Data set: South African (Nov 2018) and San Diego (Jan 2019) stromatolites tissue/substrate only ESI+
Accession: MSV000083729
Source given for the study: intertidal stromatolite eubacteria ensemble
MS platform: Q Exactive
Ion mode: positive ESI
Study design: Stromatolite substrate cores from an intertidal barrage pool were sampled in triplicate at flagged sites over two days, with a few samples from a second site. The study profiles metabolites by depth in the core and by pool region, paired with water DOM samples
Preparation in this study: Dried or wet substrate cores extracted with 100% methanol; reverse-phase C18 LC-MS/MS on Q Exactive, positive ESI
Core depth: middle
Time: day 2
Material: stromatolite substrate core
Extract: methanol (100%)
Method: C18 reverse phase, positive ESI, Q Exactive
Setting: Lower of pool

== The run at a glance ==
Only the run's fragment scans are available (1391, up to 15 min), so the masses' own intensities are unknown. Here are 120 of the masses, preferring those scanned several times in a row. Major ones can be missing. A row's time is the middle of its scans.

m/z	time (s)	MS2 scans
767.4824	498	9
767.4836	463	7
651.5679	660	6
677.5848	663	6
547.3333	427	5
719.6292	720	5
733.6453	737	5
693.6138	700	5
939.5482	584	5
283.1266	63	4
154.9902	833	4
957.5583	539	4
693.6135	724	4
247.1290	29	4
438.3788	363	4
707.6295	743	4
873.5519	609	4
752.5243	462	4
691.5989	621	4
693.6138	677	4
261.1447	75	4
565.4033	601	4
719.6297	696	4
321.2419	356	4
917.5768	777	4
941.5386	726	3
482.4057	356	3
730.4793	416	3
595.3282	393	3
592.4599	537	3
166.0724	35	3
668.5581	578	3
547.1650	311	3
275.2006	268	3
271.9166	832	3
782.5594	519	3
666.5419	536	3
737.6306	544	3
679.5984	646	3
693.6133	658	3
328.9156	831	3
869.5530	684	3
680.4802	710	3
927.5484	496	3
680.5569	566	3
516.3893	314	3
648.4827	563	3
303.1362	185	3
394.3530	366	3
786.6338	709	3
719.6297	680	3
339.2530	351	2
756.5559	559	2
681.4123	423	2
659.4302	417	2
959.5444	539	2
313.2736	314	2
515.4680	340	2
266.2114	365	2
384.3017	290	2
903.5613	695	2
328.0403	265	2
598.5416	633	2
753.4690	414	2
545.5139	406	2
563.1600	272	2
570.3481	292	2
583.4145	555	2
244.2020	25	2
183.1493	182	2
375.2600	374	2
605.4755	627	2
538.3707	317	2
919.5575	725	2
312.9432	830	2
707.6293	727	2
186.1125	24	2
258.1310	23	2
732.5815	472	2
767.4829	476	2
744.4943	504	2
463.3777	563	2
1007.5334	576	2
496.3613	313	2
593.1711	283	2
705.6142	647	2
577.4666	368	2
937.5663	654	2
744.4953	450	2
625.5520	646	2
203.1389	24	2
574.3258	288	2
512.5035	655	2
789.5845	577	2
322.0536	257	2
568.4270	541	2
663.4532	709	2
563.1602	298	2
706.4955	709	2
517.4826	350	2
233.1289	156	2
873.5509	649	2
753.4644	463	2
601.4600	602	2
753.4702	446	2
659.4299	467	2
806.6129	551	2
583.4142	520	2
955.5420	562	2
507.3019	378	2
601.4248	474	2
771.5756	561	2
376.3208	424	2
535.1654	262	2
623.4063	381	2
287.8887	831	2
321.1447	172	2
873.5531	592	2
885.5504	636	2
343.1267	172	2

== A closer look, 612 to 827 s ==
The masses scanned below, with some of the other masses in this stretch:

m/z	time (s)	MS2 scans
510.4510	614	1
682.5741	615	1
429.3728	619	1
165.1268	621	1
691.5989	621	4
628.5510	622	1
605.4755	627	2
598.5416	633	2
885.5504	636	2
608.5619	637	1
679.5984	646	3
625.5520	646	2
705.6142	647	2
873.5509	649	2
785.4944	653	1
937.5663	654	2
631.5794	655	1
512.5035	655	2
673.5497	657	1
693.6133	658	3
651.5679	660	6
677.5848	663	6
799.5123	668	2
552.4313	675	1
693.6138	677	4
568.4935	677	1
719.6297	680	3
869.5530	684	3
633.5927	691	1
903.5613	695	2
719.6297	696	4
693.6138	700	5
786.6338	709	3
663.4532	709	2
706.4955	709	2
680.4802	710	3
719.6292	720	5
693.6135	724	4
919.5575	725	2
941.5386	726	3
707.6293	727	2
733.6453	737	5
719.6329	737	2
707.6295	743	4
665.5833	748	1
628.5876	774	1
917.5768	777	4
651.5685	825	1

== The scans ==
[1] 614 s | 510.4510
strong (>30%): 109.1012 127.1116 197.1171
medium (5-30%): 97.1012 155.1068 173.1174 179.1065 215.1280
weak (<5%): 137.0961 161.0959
Level 4: C31H60NO4+.
Assigned peaks: 97.1012 C7H13+; 109.1012 C8H13+; 127.1116 C8H15O+; 137.0961 C9H13O+; 155.1068 C9H15O2+; 161.0959 C11H13O+; 173.1174 C9H17O3+; 179.1065 C11H15O2+; 197.1171 C11H17O3+; 215.1280 C11H19O4+

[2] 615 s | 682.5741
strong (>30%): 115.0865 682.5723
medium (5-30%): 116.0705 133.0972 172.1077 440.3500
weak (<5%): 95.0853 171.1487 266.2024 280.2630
Likely formula C39H75N3O6 ([M+H]+, ion C39H76N3O6+). Confidence 0.91. Likely class: Carboxylic acids and derivatives.
Possible structures for C39H75N3O6 [M+H]+ (probability): CC(C)CCCCCCCCCCCC(=O)OC(CCCCCCCCCCCC(C)C)CC(=O)NCC(=O)NC(CCCN)C(=O)O (in silico), p=21%; other, p=79%
Assigned peaks: 95.0853 C7H11+; 115.0865 C5H11N2O+; 116.0705 C5H10NO2+; 133.0972 C5H13N2O2+; 171.1487 C9H19N2O+; 172.1077 C7H14N3O2+; 280.2630 C18H34NO+; 682.5723 precursor

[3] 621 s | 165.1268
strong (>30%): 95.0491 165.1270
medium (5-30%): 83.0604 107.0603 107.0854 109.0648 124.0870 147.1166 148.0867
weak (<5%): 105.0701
The ion is C11H17O+. Confidence 1.00.
Assigned peaks: 95.0491 C6H7O+; 105.0701 C8H9+; 107.0854 C8H11+; 109.0648 C7H9O+; 147.1166 C11H15+; 165.1270 precursor

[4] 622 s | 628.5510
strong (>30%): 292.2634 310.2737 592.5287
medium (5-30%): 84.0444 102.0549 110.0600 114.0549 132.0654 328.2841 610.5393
The ion is C37H74NO6+. Confidence 0.99.
Assigned peaks: 84.0444 C4H6NO+; 102.0549 C4H8NO2+; 110.0600 C6H8NO+; 114.0549 C5H8NO2+; 132.0654 C5H10NO3+; 292.2634 C19H34NO+; 310.2737 C19H36NO2+; 328.2841 C19H38NO3+; 592.5287 C37H70NO4+; 610.5393 C37H72NO5+

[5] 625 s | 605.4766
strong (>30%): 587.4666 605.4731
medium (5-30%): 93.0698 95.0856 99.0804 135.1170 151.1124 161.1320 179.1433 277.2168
Best ion formula, uncertain: C35H66NaO6+. Another ion of the same compound would help confirm this. Confidence 0.64.
Assigned peaks: 93.0698 C7H9+; 95.0856 C7H11+; 99.0804 C6H11O+; 135.1170 C10H15+; 151.1124 C10H15O+; 161.1320 C12H17+; 179.1433 C12H19O+; 277.2168 C18H29O2+; 587.4666 C35H64NaO5+; 605.4731 precursor

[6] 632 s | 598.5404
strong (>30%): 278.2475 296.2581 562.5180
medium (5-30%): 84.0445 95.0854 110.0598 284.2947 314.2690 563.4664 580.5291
The ion is C36H72NO5+. Confidence 1.00.
Assigned peaks: 84.0445 C4H6NO+; 95.0854 C7H11+; 110.0598 C6H8NO+; 278.2475 C18H32NO+; 284.2947 C18H38NO+; 296.2581 C18H34NO2+; 314.2690 C18H36NO3+; 562.5180 C36H68NO3+; 580.5291 C36H70NO4+

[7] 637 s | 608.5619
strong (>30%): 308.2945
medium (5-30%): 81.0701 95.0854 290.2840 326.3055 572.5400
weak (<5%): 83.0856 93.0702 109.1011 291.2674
Likely formula C38H73NO4 ([M+H]+, ion C38H74NO4+). Confidence 0.94.
Assigned peaks: 81.0701 C6H9+; 83.0856 C6H11+; 95.0854 C7H11+; 109.1011 C8H13+; 290.2840 C20H36N+; 291.2674 C20H35O+; 308.2945 C20H38NO+; 326.3055 C20H40NO2+; 572.5400 C38H70NO2+

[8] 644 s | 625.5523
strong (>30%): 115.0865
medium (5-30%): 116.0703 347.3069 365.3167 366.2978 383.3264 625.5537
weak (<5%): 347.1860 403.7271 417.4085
Likely formula C37H72N2O5 ([M+H]+, ion C37H73N2O5+). Confidence 0.94. Likely class: Carboxylic acids and derivatives.
Possible structures for C37H72N2O5 [M+H]+ (probability): Ornithine-containing lipid, CC(C)CCCCCCCCCCCC(=O)OC(CCCCCCCCCCCC(C)C)CC(=O)NC(CCCN)C(=O)O, p=13%; other, p=87%
Assigned peaks: 115.0865 C5H11N2O+; 116.0703 C5H10NO2+; 365.3167 C22H41N2O2+; 383.3264 C22H43N2O3+; 417.4085 C29H53O+; 625.5537 precursor

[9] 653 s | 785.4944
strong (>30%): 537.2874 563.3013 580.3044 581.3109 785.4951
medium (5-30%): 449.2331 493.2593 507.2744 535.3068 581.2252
Likely formula C50H64N4O4 ([M+H]+, ion C50H65N4O4+). Confidence 0.74.
Possible structures for C50H64N4O4 [M+H]+ (probability): CCCC1=C(C)c2cc3nc(cc4[nH]c(c5c6[nH]c(cc1n2)c(CC)c6C(O)=C5)C(CCC(=O)OCC=C(C)CCC=C(C)CCC=C(C)C)C4C)C(C)=C3C(C)O, p=26%; CCC1=C(C)c2cc3[nH]c(c(C)c4nc(c5c6[nH]c(cc1n2)c(CC)c6C(=O)C5)C(CCC(=O)OCC=C(C)CCC=C(C)CCC=C(C)C)C4C)c(C)c3C(C)O, p=24%; CC(C)=CCCC(C)=CCCC(C)=CCOC(=O)CCC1c2nc(cc3[nH]c(cc4nc(cc5[nH]c6c2CC(=O)c6c5C)C(CC(C)C)=C4C)c(C(C)O)c3C)C1C, p=7%; other, p=43%
Assigned peaks: 449.2331 C29H29N4O+; 493.2593 C31H33N4O2+; 507.2744 C32H35N4O2+; 535.3068 C34H39N4O2+; 563.3013 C35H39N4O3+; 580.3044 C35H40N4O4+•; 581.3109 C35H41N4O4+; 785.4951 precursor

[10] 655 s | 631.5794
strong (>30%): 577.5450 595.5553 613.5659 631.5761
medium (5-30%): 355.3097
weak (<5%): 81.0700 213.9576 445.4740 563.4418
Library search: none. Candidate ion formulas, none certain: C40H75N2O3+, score 0.52; C38H80O4P+, score 0.36. The first would be C40H74N2O3 as [M+H]+. If C40H75N2O3+: assigned product ions: 613.5659 C40H73N2O2+, 595.5553 C40H71N2O+, 577.5450 C40H69N2+. Precursor loses 3 H2O to 577.5450.

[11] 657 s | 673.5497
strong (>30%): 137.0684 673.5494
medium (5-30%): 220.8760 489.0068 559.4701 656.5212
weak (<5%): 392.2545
Likely formula C39H74N2O5 ([M+Na]+, ion C39H74N2NaO5+). Confidence 0.90. Likely class: Carboxylic acids and derivatives.
Possible structures for C39H74N2O5 [M+Na]+ (probability): CCCCCCCCC=CCCCCCCCC(=O)OC(CCCCCCCC)CCCCCCC(=O)NC(CCCN)C(=O)O, p=18%; CCCCCCCCC=CCCCCCCCC(=O)OC(CCCCCCC)CCCCCCCC(=O)NC(CCCN)C(=O)O (in silico), p=3%; other, p=79%
Assigned peaks: 137.0684 C5H10N2NaO+; 656.5212 C39H71NNaO5+; 673.5494 precursor

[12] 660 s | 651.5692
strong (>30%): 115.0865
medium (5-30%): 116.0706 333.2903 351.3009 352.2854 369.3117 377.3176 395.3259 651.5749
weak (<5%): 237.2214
Elutes with scan 11, and together they fit one molecule, C39H74N2O5, as [M+Na]+ there and [M+H]+ here. That would make the ion C39H75N2O5+.
Possible structures for C39H74N2O5 [M+H]+ (probability): CCCCCCCCC=CCCCCCCCC(=O)OC(CCCCCCCCCCCCC)CC(=O)NC(CCCN)C(=O)O (in silico), p=9%; CCCCCCCCC=CCCCCCCCC(=O)OC(CCCCCCCC)CCCCCCC(=O)NC(CCCN)C(=O)O, p=7%; other, p=84%
Assigned peaks: 115.0865 C5H11N2O+; 116.0706 C5H10NO2+; 333.2903 C21H37N2O+; 351.3009 C21H39N2O2+; 352.2854 C21H38NO3+; 369.3117 C21H41N2O3+; 377.3176 C23H41N2O2+; 395.3259 C23H43N2O3+

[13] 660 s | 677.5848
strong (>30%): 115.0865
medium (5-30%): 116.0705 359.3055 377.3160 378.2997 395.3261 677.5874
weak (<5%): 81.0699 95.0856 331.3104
Likely formula C41H76N2O5 ([M+H]+, ion C41H77N2O5+). Confidence 0.92. Likely class: Carboxylic acids and derivatives.
Possible structures for C41H76N2O5 [M+H]+ (probability): CCCCCCCCC=CCCCCCCCC(=O)OC(C=CCCCCCCCC)CCCCCCC(=O)NC(CCCN)C(=O)O, p=6%; CCCCCCCCC=CCCCCCCCC(=O)OC(CCCCCC=CCCCCCCCC)CC(=O)NC(CCCN)C(=O)O (in silico), p=5%; other, p=89%
Assigned peaks: 115.0865 C5H11N2O+; 116.0705 C5H10NO2+; 359.3055 C23H39N2O+; 377.3160 C23H41N2O2+; 378.2997 C23H40NO3+; 395.3261 C23H43N2O3+; 677.5874 precursor

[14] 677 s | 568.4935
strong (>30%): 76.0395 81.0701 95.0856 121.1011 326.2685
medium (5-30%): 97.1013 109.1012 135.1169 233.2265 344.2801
Likely formula C34H65NO5 ([M+H]+, ion C34H66NO5+). Confidence 0.98. Likely class: Carboxylic acids and derivatives.
Possible structures for C34H65NO5 [M+H]+ (probability): CC(C)CCCCCCCCCCCC(=O)OC(CCCCCCCCCCCC(C)C)CC(=O)NCC(=O)O, p=48%; other, p=52%
Assigned peaks: 76.0395 C2H6NO2+; 81.0701 C6H9+; 95.0856 C7H11+; 97.1013 C7H13+; 109.1012 C8H13+; 121.1011 C9H13+; 135.1169 C10H15+; 233.2265 C17H29+; 326.2685 C19H36NO3+; 344.2801 C19H38NO4+

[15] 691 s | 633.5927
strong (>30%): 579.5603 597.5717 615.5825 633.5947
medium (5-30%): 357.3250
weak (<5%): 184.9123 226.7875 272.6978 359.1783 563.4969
Best ion formula, uncertain: C40H77N2O3+. Confidence 0.61.
Assigned peaks: 579.5603 C40H71N2+; 597.5717 C40H73N2O+; 615.5825 C40H75N2O2+; 633.5947 precursor

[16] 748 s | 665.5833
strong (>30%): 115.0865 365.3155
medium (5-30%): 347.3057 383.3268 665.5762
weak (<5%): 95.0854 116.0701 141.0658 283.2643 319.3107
Likely formula C40H76N2O5 ([M+H]+, ion C40H77N2O5+). Confidence 0.98. Likely class: Carboxylic acids and derivatives.
Possible structures for C40H76N2O5 [M+H]+ (probability): CCCCCCCCC=CCCCCCCCC(=O)OC(CCCCCCCCCCCCCC)CC(=O)NC(CCCN)C(=O)O (in silico), p=18%; CCCCCCCCC=CCCCCCCCC(=O)OC(CCCCCCCC)CCCCCCCC(=O)NC(CCCN)C(=O)O, p=9%; other, p=73%
Assigned peaks: 115.0865 C5H11N2O+; 347.3057 C22H39N2O+; 365.3155 C22H41N2O2+; 383.3268 C22H43N2O3+; 665.5762 precursor

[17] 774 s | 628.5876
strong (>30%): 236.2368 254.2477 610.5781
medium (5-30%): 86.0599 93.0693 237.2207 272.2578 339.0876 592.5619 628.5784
Likely formula C38H77NO5 ([M+H]+, ion C38H78NO5+). Confidence 0.97.
Assigned peaks: 86.0599 C4H8NO+; 93.0693 C7H9+; 236.2368 C16H30N+; 237.2207 C16H29O+; 254.2477 C16H32NO+; 272.2578 C16H34NO2+; 610.5781 C38H76NO4+

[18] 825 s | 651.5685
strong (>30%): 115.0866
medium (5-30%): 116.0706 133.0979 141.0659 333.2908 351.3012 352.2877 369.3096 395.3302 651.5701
Likely formula C39H74N2O5 ([M+H]+, ion C39H75N2O5+). Confidence 0.97.
Possible structures for C39H74N2O5 [M+H]+ (probability): CCCCCCCCC=CCCCCCCCC(=O)OC(CCCCCCCCCCCCC)CC(=O)NC(CCCN)C(=O)O (in silico), p=9%; CCCCCCCCC=CCCCCCCCC(=O)OC(CCCCCCCC)CCCCCCC(=O)NC(CCCN)C(=O)O, p=7%; other, p=84%
Assigned peaks: 115.0866 C5H11N2O+; 116.0706 C5H10NO2+; 133.0979 C5H13N2O2+; 141.0659 C6H9N2O2+; 333.2908 C21H37N2O+; 351.3012 C21H39N2O2+; 369.3096 C21H41N2O3+; 651.5701 precursor

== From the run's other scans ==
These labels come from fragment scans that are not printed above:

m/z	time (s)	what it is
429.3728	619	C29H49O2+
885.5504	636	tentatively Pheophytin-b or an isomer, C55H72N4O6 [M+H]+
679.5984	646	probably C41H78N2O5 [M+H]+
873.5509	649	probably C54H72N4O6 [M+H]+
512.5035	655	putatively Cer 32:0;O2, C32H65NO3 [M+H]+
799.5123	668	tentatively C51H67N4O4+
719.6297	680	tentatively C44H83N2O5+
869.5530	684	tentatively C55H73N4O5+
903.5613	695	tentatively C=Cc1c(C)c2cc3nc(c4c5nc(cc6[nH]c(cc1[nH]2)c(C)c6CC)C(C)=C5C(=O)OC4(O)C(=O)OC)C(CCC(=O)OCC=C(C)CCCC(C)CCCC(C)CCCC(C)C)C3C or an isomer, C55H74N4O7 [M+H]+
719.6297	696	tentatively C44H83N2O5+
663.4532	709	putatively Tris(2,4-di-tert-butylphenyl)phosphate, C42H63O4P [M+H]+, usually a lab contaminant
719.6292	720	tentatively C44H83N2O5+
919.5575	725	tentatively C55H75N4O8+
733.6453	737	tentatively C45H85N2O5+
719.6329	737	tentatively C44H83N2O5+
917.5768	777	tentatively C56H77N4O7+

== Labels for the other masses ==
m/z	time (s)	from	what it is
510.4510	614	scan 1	C31H60NO4+
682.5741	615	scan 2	probably C39H75N3O6 [M+H]+
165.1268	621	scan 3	C11H17O+
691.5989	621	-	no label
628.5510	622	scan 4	C37H74NO6+
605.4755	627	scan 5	tentatively C35H66NaO6+
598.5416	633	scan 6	C36H72NO5+
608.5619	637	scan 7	probably C38H73NO4 [M+H]+
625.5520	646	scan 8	probably C37H72N2O5 [M+H]+
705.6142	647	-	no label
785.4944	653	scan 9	probably C50H64N4O4 [M+H]+
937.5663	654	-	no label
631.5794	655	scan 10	no label
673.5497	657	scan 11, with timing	probably [M+Na]+ of the molecule that gives 651.5679 (C39H74N2O5)
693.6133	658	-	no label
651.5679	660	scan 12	probably C39H74N2O5 [M+H]+
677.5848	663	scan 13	probably C41H76N2O5 [M+H]+
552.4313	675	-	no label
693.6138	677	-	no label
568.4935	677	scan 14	probably C34H65NO5 [M+H]+
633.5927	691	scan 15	tentatively C40H77N2O3+
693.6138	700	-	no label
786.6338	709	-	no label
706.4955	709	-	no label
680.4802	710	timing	probably [M+NH4]+ of the molecule that gives 663.4532 (putatively Tris(2,4-di-tert-butylphenyl)phosphate), usually a lab contaminant
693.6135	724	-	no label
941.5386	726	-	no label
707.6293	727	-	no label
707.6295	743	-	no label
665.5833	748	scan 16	probably C40H76N2O5 [M+H]+
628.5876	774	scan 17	probably C38H77NO5 [M+H]+
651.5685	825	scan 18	probably C39H74N2O5 [M+H]+

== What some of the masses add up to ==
- At 660 s, 2 masses probably come from one molecule, C39H74N2O5: 651.5679 [M+H]+ and 673.5497 [M+Na]+.
- At 709 s, 2 masses probably come from one molecule, putatively Tris(2,4-di-tert-butylphenyl)phosphate (C42H63O4P), usually a lab contaminant: 663.4532 [M+H]+ and 680.4802 [M+NH4]+.